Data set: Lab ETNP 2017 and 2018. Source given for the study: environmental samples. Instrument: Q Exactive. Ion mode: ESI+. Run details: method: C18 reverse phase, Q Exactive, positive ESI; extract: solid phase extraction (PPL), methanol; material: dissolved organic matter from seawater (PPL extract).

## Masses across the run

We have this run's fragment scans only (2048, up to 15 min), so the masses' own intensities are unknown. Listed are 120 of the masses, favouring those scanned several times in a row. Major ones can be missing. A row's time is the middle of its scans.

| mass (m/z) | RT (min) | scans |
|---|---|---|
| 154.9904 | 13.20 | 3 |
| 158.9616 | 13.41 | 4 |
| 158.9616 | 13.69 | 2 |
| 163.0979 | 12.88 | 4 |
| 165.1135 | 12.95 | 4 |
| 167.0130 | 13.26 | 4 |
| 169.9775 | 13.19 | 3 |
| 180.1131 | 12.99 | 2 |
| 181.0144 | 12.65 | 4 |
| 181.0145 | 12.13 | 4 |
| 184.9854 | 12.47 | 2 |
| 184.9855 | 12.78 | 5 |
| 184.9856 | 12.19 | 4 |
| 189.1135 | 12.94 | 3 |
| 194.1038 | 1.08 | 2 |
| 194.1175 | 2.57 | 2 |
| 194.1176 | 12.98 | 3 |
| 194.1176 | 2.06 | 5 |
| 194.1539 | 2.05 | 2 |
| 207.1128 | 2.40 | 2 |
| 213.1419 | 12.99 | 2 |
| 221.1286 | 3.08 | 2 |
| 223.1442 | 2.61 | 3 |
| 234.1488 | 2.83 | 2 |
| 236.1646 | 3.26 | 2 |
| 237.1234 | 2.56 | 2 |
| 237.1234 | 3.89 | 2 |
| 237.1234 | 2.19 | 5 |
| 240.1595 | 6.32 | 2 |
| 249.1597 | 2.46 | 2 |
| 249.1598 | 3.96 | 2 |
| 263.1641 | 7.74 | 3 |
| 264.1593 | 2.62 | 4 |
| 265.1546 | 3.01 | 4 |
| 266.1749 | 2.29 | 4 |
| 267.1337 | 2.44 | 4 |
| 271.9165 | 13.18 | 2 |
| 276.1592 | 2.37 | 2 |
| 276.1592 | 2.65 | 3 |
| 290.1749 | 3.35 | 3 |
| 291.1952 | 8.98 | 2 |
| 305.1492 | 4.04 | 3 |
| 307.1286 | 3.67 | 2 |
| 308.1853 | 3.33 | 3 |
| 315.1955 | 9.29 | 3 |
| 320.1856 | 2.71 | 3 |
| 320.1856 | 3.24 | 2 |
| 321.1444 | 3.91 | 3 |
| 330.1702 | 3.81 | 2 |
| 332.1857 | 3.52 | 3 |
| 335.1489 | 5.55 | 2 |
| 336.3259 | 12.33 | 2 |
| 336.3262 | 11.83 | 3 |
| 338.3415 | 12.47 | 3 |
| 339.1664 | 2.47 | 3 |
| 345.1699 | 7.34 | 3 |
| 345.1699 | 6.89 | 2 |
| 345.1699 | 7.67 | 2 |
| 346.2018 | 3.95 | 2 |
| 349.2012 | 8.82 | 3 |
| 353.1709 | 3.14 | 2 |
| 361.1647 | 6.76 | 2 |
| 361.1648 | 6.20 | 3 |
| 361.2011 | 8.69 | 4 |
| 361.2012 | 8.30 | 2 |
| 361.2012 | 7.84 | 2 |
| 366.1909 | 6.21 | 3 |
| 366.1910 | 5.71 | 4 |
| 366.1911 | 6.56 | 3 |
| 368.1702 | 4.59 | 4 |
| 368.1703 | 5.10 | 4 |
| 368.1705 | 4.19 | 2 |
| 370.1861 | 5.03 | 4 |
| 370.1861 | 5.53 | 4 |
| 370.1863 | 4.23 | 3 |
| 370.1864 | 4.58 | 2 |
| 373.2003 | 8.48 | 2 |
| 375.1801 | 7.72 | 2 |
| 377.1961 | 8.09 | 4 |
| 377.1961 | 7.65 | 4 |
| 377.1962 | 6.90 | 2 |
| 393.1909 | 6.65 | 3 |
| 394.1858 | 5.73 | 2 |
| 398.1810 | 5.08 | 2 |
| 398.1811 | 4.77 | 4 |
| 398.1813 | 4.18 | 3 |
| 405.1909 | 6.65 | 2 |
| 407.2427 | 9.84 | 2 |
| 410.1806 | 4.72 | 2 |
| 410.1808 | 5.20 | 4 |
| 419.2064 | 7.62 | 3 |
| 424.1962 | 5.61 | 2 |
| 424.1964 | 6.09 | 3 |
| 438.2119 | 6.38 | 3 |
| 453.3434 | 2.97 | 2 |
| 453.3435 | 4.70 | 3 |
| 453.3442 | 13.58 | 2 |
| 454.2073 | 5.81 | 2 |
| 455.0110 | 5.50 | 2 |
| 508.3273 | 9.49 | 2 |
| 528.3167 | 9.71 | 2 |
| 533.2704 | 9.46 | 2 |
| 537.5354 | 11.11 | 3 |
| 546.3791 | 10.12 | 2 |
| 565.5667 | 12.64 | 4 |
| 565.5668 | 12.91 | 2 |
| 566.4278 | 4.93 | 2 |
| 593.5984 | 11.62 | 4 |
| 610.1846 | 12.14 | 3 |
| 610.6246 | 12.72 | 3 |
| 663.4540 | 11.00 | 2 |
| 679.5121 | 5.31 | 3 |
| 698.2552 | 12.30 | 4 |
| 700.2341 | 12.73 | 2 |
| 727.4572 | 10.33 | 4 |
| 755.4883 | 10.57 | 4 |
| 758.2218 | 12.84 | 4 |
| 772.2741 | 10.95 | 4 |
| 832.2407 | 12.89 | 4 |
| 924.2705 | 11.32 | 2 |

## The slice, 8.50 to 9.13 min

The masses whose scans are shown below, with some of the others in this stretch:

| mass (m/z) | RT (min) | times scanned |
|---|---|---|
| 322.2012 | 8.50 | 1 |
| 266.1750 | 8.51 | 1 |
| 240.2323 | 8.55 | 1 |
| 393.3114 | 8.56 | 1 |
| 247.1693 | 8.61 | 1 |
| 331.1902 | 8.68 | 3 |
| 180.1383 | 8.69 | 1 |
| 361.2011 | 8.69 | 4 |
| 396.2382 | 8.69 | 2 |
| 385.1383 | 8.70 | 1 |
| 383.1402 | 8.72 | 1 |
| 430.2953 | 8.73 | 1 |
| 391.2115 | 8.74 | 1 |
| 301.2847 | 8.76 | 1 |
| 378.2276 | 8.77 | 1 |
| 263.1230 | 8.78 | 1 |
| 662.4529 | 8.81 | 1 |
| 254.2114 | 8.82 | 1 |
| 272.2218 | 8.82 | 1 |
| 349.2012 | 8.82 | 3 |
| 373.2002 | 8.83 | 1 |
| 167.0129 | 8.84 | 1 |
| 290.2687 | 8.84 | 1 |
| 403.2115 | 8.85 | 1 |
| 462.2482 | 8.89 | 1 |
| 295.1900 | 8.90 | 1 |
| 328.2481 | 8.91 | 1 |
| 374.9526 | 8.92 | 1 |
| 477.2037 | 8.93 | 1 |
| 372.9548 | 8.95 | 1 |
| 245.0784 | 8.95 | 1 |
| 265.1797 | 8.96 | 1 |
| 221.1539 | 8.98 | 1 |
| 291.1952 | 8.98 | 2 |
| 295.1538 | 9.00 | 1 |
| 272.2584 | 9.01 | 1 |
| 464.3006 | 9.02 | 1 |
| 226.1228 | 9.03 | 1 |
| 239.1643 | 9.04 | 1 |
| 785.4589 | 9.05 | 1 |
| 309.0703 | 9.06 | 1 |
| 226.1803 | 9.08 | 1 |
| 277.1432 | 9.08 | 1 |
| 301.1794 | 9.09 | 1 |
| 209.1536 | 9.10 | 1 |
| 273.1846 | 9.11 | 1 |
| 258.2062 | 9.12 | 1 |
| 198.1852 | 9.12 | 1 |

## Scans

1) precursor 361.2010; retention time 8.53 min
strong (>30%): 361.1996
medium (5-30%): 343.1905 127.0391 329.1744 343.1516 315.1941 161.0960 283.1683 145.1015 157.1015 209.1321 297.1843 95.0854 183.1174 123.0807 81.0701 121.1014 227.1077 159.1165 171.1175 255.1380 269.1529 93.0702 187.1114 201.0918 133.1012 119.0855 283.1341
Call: Ion formula C21H29O5+; adduct and structure open. Confidence 1.00.
Peaks:
81.0701 = C6H9+
93.0702 = C7H9+
95.0854 = C7H11+
119.0855 = C9H11+
121.1014 = C9H13+
123.0807 = C8H11O+
127.0391 = C6H7O3+
133.1012 = C10H13+
145.1015 = C11H13+
157.1015 = C12H13+
159.1165 = C12H15+
161.0960 = C11H13O+
171.1175 = C13H15+
183.1174 = C14H15+
187.1114 = C13H15O+
201.0918 = C13H13O2+
209.1321 = C16H17+
255.1380 = C17H19O2+
269.1529 = C18H21O2+ (C3H8O3 lost)
283.1683 = C19H23O2+ (C2H6O3 lost)
297.1843 = C20H25O2+ (CH2O2 + H2O lost)
329.1744 = C20H25O4+ (CH4O lost)
343.1905 = C21H27O4+ (H2O lost)
361.1996 = C21H29O5+ precursor

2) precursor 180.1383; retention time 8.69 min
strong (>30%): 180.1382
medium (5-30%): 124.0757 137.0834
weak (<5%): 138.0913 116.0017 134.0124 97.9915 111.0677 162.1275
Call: Ion formula C11H18NO+; adduct and structure open. Confidence 1.00.
Peaks:
124.0757 = C7H10NO+ (C4H8 lost)
137.0834 = C8H11NO+•
138.0913 = C8H12NO+ (C3H6 lost)
180.1382 = C11H18NO+ precursor

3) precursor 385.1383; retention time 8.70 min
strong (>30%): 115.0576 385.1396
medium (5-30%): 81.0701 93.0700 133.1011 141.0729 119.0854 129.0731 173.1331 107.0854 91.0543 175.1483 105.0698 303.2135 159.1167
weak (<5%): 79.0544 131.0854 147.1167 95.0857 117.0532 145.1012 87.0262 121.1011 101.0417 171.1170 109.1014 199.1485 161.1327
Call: Fragments with one fitting formula: 159.1167 C12H15+, 133.1011 C10H13+, 119.0854 C9H11+, 107.0854 C8H11+, 105.0698 C8H9+, 93.0700 C7H9+, 91.0543 C7H7+, 81.0701 C6H9+. Ranked ion formulas (unconfirmed): C23H26ClOS+ 0.10. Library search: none.

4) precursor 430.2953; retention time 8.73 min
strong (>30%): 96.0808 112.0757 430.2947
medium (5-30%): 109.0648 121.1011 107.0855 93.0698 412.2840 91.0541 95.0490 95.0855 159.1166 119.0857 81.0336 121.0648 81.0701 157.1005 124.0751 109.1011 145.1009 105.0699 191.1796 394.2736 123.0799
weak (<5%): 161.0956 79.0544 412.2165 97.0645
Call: Ion formula C26H40NO4+; adduct and structure open. Confidence 1.00.
Peaks:
79.0544 = C6H7+
81.0336 = C5H5O+
81.0701 = C6H9+
91.0541 = C7H7+
93.0698 = C7H9+
95.0490 = C6H7O+
95.0855 = C7H11+
96.0808 = C6H10N+
97.0645 = C6H9O+
105.0699 = C8H9+
107.0855 = C8H11+
109.0648 = C7H9O+
109.1011 = C8H13+
112.0757 = C6H10NO+
119.0857 = C9H11+
121.0648 = C8H9O+
121.1011 = C9H13+
123.0799 = C8H11O+
124.0751 = C7H10NO+
145.1009 = C11H13+
157.1005 = C12H13+
159.1166 = C12H15+
161.0956 = C11H13O+
191.1796 = C14H23+
394.2736 = C26H36NO2+ (2 H2O lost)
412.2840 = C26H38NO3+ (H2O lost)
430.2947 = C26H40NO4+ precursor

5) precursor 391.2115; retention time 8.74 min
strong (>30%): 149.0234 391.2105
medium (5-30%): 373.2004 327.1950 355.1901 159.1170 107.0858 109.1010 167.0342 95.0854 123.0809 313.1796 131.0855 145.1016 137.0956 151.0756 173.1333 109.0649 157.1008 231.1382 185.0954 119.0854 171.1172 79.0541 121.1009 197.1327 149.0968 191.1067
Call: Ion formula C22H31O6+; adduct and structure open. Confidence 1.00.
Peaks:
79.0541 = C6H7+
95.0854 = C7H11+
107.0858 = C8H11+
109.0649 = C7H9O+
109.1010 = C8H13+
119.0854 = C9H11+
121.1009 = C9H13+
123.0809 = C8H11O+
131.0855 = C10H11+
137.0956 = C9H13O+
145.1016 = C11H13+
149.0234 = C8H5O3+
149.0968 = C10H13O+
151.0756 = C9H11O2+
157.1008 = C12H13+
159.1170 = C12H15+
167.0342 = C8H7O4+
171.1172 = C13H15+
173.1333 = C13H17+
185.0954 = C13H13O+
191.1067 = C12H15O2+
197.1327 = C15H17+
231.1382 = C15H19O2+
313.1796 = C20H25O3+ (C2H6O3 lost)
327.1950 = C21H27O3+ (CH2O2 + H2O lost)
355.1901 = C22H27O4+ (2 H2O lost)
373.2004 = C22H29O5+ (H2O lost)
391.2105 = C22H31O6+ precursor

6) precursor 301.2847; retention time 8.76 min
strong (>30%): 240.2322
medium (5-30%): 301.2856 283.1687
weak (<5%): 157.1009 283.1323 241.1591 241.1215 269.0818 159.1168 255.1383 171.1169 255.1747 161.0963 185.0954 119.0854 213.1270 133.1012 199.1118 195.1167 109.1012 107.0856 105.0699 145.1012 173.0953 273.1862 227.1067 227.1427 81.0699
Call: Ion C17H37N2O2+, likely [M+H]+ of C17H36N2O2; structure open. Confidence 0.82.
Structure candidates for C17H36N2O2 [M+H]+, most likely first:
lauramidopropyl dimethylamine oxide, CCCCCCCCCCCC(=O)NCCC[N+](C)(C)[O-]: 0.49
something else: 0.51
Peaks:
240.2322 = C15H30NO+ (C2H7NO lost)
301.2856 = C17H37N2O2+ precursor

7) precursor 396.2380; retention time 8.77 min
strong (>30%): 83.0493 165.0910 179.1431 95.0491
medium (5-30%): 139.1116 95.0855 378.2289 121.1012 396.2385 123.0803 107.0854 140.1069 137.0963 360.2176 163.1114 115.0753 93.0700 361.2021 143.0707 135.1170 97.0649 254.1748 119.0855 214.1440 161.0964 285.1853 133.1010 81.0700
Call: Ion formula C21H34NO6+; adduct and structure open. Confidence 1.00.
Peaks:
81.0700 = C6H9+
83.0493 = C5H7O+
93.0700 = C7H9+
95.0491 = C6H7O+
95.0855 = C7H11+
97.0649 = C6H9O+
107.0854 = C8H11+
115.0753 = C6H11O2+
119.0855 = C9H11+
121.1012 = C9H13+
123.0803 = C8H11O+
133.1010 = C10H13+
135.1170 = C10H15+
137.0963 = C9H13O+
139.1116 = C9H15O+
140.1069 = C8H14NO+
143.0707 = C7H11O3+
161.0964 = C11H13O+
163.1114 = C11H15O+
165.0910 = C10H13O2+
179.1431 = C12H19O+
214.1440 = C11H20NO3+
254.1748 = C14H24NO3+
285.1853 = C19H25O2+
360.2176 = C21H30NO4+ (2 H2O lost)
361.2021 = C21H29O5+ (H2O + NH3 lost)
396.2385 = C21H34NO6+ precursor

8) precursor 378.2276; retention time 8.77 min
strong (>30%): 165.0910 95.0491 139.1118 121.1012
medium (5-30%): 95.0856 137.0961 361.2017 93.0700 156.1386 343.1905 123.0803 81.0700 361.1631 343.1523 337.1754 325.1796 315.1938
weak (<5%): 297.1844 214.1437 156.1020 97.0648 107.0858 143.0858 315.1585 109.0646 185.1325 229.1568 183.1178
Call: Ion formula C21H32NO5+; adduct and structure open. Confidence 1.00.
Peaks:
81.0700 = C6H9+
93.0700 = C7H9+
95.0491 = C6H7O+
95.0856 = C7H11+
121.1012 = C9H13+
123.0803 = C8H11O+
137.0961 = C9H13O+
139.1118 = C9H15O+
156.1386 = C9H18NO+
165.0910 = C10H13O2+
325.1796 = C21H25O3+ (2 H2O + NH3 lost)
343.1905 = C21H27O4+ (H2O + NH3 lost)
361.2017 = C21H29O5+ (NH3 lost)

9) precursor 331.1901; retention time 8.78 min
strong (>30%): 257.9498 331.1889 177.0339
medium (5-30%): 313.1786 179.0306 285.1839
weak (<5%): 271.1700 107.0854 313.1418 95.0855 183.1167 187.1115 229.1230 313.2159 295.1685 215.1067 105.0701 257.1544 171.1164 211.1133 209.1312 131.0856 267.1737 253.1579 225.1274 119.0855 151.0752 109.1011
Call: Ion formula C20H27O4+; adduct and structure open. Some main peaks are unassigned, so the spectrum may be mixed.

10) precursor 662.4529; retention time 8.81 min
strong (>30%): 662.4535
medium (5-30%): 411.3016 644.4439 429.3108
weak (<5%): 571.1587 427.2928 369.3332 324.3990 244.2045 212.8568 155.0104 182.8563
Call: Ion formula probably C40H60N3O5+. This scan alone may not settle the call. Confidence 0.80.
Peaks:
411.3016 = C26H39N2O2+
429.3108 = C26H41N2O3+
644.4439 = C40H58N3O4+ (H2O lost)
662.4535 = C40H60N3O5+ precursor

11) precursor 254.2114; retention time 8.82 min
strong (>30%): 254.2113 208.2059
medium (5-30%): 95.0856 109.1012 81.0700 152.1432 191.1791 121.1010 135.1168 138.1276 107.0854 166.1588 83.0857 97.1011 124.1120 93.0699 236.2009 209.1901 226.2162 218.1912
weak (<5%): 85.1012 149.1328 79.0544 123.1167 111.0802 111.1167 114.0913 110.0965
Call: Ion formula C15H28NO2+; adduct and structure open. Confidence 0.99.
Peaks:
79.0544 = C6H7+
81.0700 = C6H9+
83.0857 = C6H11+
85.1012 = C6H13+
93.0699 = C7H9+
95.0856 = C7H11+
97.1011 = C7H13+
107.0854 = C8H11+
109.1012 = C8H13+
110.0965 = C7H12N+
111.0802 = C7H11O+
111.1167 = C8H15+
114.0913 = C6H12NO+
121.1010 = C9H13+
123.1167 = C9H15+
124.1120 = C8H14N+
135.1168 = C10H15+
138.1276 = C9H16N+
149.1328 = C11H17+
152.1432 = C10H18N+
166.1588 = C11H20N+ (C4H8O2 lost)
191.1791 = C14H23+ (CH5NO2 lost)
208.2059 = C14H26N+ (CH2O2 lost)
209.1901 = C14H25O+ (CH3NO lost)
218.1912 = C15H24N+ (2 H2O lost)
226.2162 = C14H28NO+ (CO lost)
236.2009 = C15H26NO+ (H2O lost)
254.2113 = C15H28NO2+ precursor

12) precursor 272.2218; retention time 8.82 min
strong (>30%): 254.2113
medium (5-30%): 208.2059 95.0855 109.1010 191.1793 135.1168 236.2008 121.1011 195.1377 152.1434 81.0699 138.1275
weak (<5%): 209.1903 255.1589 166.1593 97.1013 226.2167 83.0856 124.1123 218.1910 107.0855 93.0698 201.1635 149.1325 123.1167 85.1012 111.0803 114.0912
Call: Ion C15H30NO3+, likely [M+H]+ of C15H29NO3; structure open. Confidence 0.98.
Structure candidates for C15H29NO3 [M+H]+, most likely first:
15-amino-15-oxopentadecanoic acid, NC(=O)CCCCCCCCCCCCCC(=O)O (in silico): 0.16
something else: 0.84
Peaks:
81.0699 = C6H9+
95.0855 = C7H11+
109.1010 = C8H13+
121.1011 = C9H13+
135.1168 = C10H15+
138.1275 = C9H16N+
152.1434 = C10H18N+
166.1593 = C11H20N+
191.1793 = C14H23+
195.1377 = C12H19O2+
208.2059 = C14H26N+ (CH2O2 + H2O lost)
209.1903 = C14H25O+ (CH5NO2 lost)
236.2008 = C15H26NO+ (2 H2O lost)
254.2113 = C15H28NO2+ (H2O lost)

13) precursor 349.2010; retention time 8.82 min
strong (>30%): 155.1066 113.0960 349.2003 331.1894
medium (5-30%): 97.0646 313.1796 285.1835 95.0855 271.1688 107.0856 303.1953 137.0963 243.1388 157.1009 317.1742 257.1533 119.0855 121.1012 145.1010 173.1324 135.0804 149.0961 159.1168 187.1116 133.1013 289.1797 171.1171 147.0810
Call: Ion formula C20H29O5+; adduct and structure open. Confidence 1.00.
Peaks:
95.0855 = C7H11+
97.0646 = C6H9O+
107.0856 = C8H11+
113.0960 = C7H13O+
119.0855 = C9H11+
121.1012 = C9H13+
133.1013 = C10H13+
135.0804 = C9H11O+
137.0963 = C9H13O+
145.1010 = C11H13+
147.0810 = C10H11O+
149.0961 = C10H13O+
155.1066 = C9H15O2+
157.1009 = C12H13+
159.1168 = C12H15+
171.1171 = C13H15+
173.1324 = C13H17+
187.1116 = C13H15O+
243.1388 = C16H19O2+
257.1533 = C17H21O2+ (C3H8O3 lost)
271.1688 = C18H23O2+ (C2H6O3 lost)
289.1797 = C18H25O3+ (C2H4O2 lost)
303.1953 = C19H27O3+ (CH2O2 lost)
313.1796 = C20H25O3+ (2 H2O lost)
317.1742 = C19H25O4+ (CH4O lost)
331.1894 = C20H27O4+ (H2O lost)
349.2003 = C20H29O5+ precursor

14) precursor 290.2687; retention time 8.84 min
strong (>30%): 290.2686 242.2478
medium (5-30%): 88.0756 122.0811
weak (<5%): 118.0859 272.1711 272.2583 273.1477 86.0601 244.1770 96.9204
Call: Ion C16H36NO3+, likely [M+H]+ of C16H35NO3; structure open. Confidence 0.80. Likely class: Organonitrogen compounds.
Structure candidates for C16H35NO3 [M+H]+, most likely first:
N,N-bis(2-hydroxyethyl)dodecan-1-amine oxide, CCCCCCCCCCCC[N+]([O-])(CCO)CCO: 0.46
something else: 0.54
Peaks:
88.0756 = C4H10NO+
118.0859 = C5H12NO2+
122.0811 = C4H12NO3+
242.2478 = C15H32NO+ (CH4O2 lost)
272.2583 = C16H34NO2+ (H2O lost)
290.2686 = C16H36NO3+ precursor

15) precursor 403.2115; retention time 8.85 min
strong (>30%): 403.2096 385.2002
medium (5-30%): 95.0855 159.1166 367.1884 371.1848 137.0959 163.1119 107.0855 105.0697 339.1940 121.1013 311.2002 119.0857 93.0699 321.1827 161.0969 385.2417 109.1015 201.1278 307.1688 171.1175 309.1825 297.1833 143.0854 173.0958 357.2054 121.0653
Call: Ion formula C23H31O6+; adduct and structure open. Confidence 1.00.
Peaks:
93.0699 = C7H9+
95.0855 = C7H11+
105.0697 = C8H9+
107.0855 = C8H11+
109.1015 = C8H13+
119.0857 = C9H11+
121.0653 = C8H9O+
121.1013 = C9H13+
137.0959 = C9H13O+
143.0854 = C11H11+
159.1166 = C12H15+
161.0969 = C11H13O+
163.1119 = C11H15O+
171.1175 = C13H15+
173.0958 = C12H13O+
201.1278 = C14H17O+
307.1688 = C21H23O2+
311.2002 = C21H27O2+ (C2H4O4 lost)
357.2054 = C22H29O4+ (CH2O2 lost)
371.1848 = C22H27O5+ (CH4O lost)
385.2002 = C23H29O5+ (H2O lost)
403.2096 = C23H31O6+ precursor

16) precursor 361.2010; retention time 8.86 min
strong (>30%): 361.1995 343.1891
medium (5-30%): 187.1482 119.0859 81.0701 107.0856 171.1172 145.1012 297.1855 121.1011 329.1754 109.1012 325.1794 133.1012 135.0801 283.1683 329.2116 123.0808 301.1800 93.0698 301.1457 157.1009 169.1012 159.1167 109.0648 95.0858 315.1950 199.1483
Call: Ion formula C21H29O5+; adduct and structure open. Confidence 1.00.
Peaks:
81.0701 = C6H9+
93.0698 = C7H9+
95.0858 = C7H11+
107.0856 = C8H11+
109.0648 = C7H9O+
109.1012 = C8H13+
119.0859 = C9H11+
121.1011 = C9H13+
123.0808 = C8H11O+
133.1012 = C10H13+
135.0801 = C9H11O+
145.1012 = C11H13+
157.1009 = C12H13+
159.1167 = C12H15+
169.1012 = C13H13+
171.1172 = C13H15+
187.1482 = C14H19+
199.1483 = C15H19+
283.1683 = C19H23O2+ (C2H6O3 lost)
297.1855 = C20H25O2+ (CH2O2 + H2O lost)
301.1800 = C19H25O3+ (C2H4O2 lost)
315.1950 = C20H27O3+ (CH2O2 lost)
325.1794 = C21H25O3+ (2 H2O lost)
329.1754 = C20H25O4+ (CH4O lost)
361.1995 = C21H29O5+ precursor

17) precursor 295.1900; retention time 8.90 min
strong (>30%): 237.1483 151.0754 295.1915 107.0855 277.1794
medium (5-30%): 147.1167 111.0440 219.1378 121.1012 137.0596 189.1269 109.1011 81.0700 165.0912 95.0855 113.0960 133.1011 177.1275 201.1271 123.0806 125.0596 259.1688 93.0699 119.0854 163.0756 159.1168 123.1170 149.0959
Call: Ion formula C17H27O4+; adduct and structure open. Confidence 1.00.
Peaks:
81.0700 = C6H9+
93.0699 = C7H9+
95.0855 = C7H11+
107.0855 = C8H11+
109.1011 = C8H13+
111.0440 = C6H7O2+
113.0960 = C7H13O+
119.0854 = C9H11+
121.1012 = C9H13+
123.0806 = C8H11O+
123.1170 = C9H15+
125.0596 = C7H9O2+
133.1011 = C10H13+
137.0596 = C8H9O2+
147.1167 = C11H15+
149.0959 = C10H13O+
151.0754 = C9H11O2+
159.1168 = C12H15+
163.0756 = C10H11O2+
165.0912 = C10H13O2+
177.1275 = C12H17O+
189.1269 = C13H17O+
201.1271 = C14H17O+
219.1378 = C14H19O2+ (C3H8O2 lost)
237.1483 = C14H21O3+ (C3H6O lost)
259.1688 = C17H23O2+ (2 H2O lost)
277.1794 = C17H25O3+ (H2O lost)
295.1915 = C17H27O4+ precursor

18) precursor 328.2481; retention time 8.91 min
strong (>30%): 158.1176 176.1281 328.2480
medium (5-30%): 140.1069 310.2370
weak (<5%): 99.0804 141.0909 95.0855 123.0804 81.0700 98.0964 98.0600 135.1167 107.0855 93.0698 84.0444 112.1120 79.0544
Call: C18H33NO4, [M+H]+: C1CCCC(=O)NC(CC(C)C)C(O)CC(=O)OC(C)CCC1 or an isomer (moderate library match).
Peaks:
107.0855 = C8H11+
112.1120 = C7H14N+
123.0804 = C8H11O+
135.1167 = C10H15+
140.1069 = C8H14NO+
158.1176 = C8H16NO2+
176.1281 = C8H18NO3+
310.2370 = C18H32NO3+ (H2O lost)
328.2480 = C18H34NO4+ precursor

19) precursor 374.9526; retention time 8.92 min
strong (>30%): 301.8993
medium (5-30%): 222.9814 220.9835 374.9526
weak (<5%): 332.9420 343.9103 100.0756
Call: Ranked ion formulas (unconfirmed): C16H9BrClN2O2+ 0.61. Top candidate: [M+H]+ of C16H8BrClN2O2. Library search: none.

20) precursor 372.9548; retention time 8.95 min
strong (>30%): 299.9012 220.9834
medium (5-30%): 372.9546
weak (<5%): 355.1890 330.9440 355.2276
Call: Ion C13H15Br2N2O+, likely [M+H]+ of C13H14Br2N2O; structure open. Confidence 0.88. Likely class: Indoles and derivatives.
Peaks:
220.9834 = C10H8BrN+•
299.9012 = C10H8Br2N+ (C3H7NO lost)
372.9546 = C13H15Br2N2O+ precursor

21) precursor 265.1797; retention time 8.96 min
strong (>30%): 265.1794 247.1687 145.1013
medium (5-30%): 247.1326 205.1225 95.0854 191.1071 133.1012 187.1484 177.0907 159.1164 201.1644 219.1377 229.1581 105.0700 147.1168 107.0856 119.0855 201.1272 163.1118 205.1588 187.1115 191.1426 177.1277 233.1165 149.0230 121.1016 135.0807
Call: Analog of parthenolide (C=C1C(=O)OC2C1CCC(C)=CCCC1(C)OC21); mass difference +16.0313, +CH4. So [M+H]+ of C16H24O3. The scaffold is a hypothesis.
Peaks:
95.0854 = C7H11+
105.0700 = C8H9+
107.0856 = C8H11+
119.0855 = C9H11+
121.1016 = C9H13+
133.1012 = C10H13+
145.1013 = C11H13+
147.1168 = C11H15+
159.1164 = C12H15+
163.1118 = C11H15O+
177.1277 = C12H17O+ (C4H8O2 lost)
187.1115 = C13H15O+
187.1484 = C14H19+ (C2H6O3 lost)
191.1071 = C12H15O2+ (C4H10O lost)
191.1426 = C13H19O+ (C3H6O2 lost)
201.1644 = C15H21+ (CH2O2 + H2O lost)
205.1225 = C13H17O2+ (C3H8O lost)
205.1588 = C14H21O+ (C2H4O2 lost)
219.1377 = C14H19O2+ (C2H6O lost)
229.1581 = C16H21O+ (2 H2O lost)
247.1687 = C16H23O2+ (H2O lost)
265.1794 = C16H25O3+ precursor

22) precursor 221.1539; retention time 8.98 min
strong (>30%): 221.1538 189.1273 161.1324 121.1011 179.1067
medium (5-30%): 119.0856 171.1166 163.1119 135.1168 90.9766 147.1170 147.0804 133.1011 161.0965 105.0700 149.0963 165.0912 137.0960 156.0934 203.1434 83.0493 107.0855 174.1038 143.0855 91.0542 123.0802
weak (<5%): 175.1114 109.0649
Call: Ion formula C14H21O2+; adduct and structure open. Confidence 1.00.
Peaks:
83.0493 = C5H7O+
91.0542 = C7H7+
105.0700 = C8H9+
107.0855 = C8H11+
109.0649 = C7H9O+
119.0856 = C9H11+
121.1011 = C9H13+
123.0802 = C8H11O+ (C6H10O lost)
133.1011 = C10H13+ (C4H8O2 lost)
135.1168 = C10H15+ (C4H6O2 lost)
137.0960 = C9H13O+ (C5H8O lost)
143.0855 = C11H11+
147.0804 = C10H11O+ (C4H10O lost)
147.1170 = C11H15+ (C3H6O2 lost)
149.0963 = C10H13O+ (C4H8O lost)
156.0934 = C12H12+•
161.0965 = C11H13O+ (C3H8O lost)
161.1324 = C12H17+ (C2H4O2 lost)
163.1119 = C11H15O+ (C3H6O lost)
165.0912 = C10H13O2+ (C4H8 lost)
171.1166 = C13H15+
174.1038 = C12H14O+•
175.1114 = C12H15O+ (C2H6O lost)
179.1067 = C11H15O2+ (C3H6 lost)
189.1273 = C13H17O+ (CH4O lost)
203.1434 = C14H19O+ (H2O lost)
221.1538 = C14H21O2+ precursor

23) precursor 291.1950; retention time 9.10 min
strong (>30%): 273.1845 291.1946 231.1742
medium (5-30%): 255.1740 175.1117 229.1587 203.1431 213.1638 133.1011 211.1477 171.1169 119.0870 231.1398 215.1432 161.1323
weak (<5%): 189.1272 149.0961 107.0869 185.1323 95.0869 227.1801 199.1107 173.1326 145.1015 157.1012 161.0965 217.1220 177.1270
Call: Ion formula C18H27O3+; adduct and structure open. Confidence 1.00.
Peaks:
133.1011 = C10H13+
149.0961 = C10H13O+
161.1323 = C12H17+
171.1169 = C13H15+
175.1117 = C12H15O+
185.1323 = C14H17+
189.1272 = C13H17O+
203.1431 = C14H19O+ (C4H8O2 lost)
211.1477 = C16H19+
213.1638 = C16H21+ (C2H6O3 lost)
215.1432 = C15H19O+ (C3H8O2 lost)
229.1587 = C16H21O+ (C2H6O2 lost)
231.1742 = C16H23O+ (C2H4O2 lost)
255.1740 = C18H23O+ (2 H2O lost)
273.1845 = C18H25O2+ (H2O lost)
291.1946 = C18H27O3+ precursor

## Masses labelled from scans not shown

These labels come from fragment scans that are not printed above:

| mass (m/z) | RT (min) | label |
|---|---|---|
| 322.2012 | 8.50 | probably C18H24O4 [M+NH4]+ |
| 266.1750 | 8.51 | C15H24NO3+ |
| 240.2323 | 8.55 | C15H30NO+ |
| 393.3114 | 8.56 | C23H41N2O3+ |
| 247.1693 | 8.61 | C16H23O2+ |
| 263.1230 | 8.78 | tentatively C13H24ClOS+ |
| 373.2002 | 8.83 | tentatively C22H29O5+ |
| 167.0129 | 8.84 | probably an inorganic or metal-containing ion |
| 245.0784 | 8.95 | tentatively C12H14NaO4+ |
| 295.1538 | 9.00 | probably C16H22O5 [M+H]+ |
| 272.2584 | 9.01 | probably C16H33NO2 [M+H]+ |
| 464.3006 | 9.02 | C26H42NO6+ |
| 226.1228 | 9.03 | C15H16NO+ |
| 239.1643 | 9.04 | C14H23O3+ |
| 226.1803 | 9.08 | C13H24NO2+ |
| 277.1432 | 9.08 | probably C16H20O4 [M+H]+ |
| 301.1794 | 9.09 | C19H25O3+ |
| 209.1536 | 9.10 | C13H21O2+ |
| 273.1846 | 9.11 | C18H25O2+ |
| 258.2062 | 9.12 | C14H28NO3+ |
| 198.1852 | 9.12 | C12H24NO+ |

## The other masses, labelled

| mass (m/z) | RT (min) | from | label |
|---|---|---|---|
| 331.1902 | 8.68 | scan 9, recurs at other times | probably C20H27O4+ (the spectrum may be mixed) (perhaps background, or a peak's tail) |
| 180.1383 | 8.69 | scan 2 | C11H18NO+ |
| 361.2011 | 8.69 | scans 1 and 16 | C21H29O5+ |
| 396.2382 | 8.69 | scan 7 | C21H34NO6+ |
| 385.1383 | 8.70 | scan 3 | not assigned |
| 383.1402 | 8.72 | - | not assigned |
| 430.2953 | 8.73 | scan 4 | C26H40NO4+ |
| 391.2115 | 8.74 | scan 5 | C22H31O6+ |
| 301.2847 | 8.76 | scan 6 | probably C17H36N2O2 [M+H]+ |
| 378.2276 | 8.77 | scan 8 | C21H32NO5+ |
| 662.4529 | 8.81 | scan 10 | tentatively C40H60N3O5+ |
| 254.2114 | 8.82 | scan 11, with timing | probably [M+H-H2O]+ of the molecule that gives 272.2218 (C15H29NO3) |
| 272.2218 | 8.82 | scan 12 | probably C15H29NO3 [M+H]+ |
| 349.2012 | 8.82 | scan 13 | C20H29O5+ |
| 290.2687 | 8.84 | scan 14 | probably C16H35NO3 [M+H]+ |
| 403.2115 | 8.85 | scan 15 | C23H31O6+ |
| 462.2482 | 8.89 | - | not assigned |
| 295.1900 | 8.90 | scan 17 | C17H27O4+ |
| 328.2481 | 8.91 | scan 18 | tentatively CC(C)CC1NC(=O)CCCCCCCC(C)OC(=O)CC1O or an isomer, C18H33NO4 [M+H]+ |
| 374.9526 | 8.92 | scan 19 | not assigned |
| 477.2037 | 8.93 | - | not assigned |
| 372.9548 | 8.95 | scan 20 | probably C13H14Br2N2O [M+H]+ |
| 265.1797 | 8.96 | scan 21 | probably C16H24O3 [M+H]+ |
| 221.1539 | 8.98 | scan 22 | C14H21O2+ |
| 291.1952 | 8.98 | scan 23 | C18H27O3+ |
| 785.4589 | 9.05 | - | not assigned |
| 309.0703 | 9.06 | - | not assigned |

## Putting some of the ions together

- At 8.82 min, 2 masses probably come from one molecule, C15H29NO3: 272.2218 [M+H]+ and 254.2114 [M+H-H2O]+.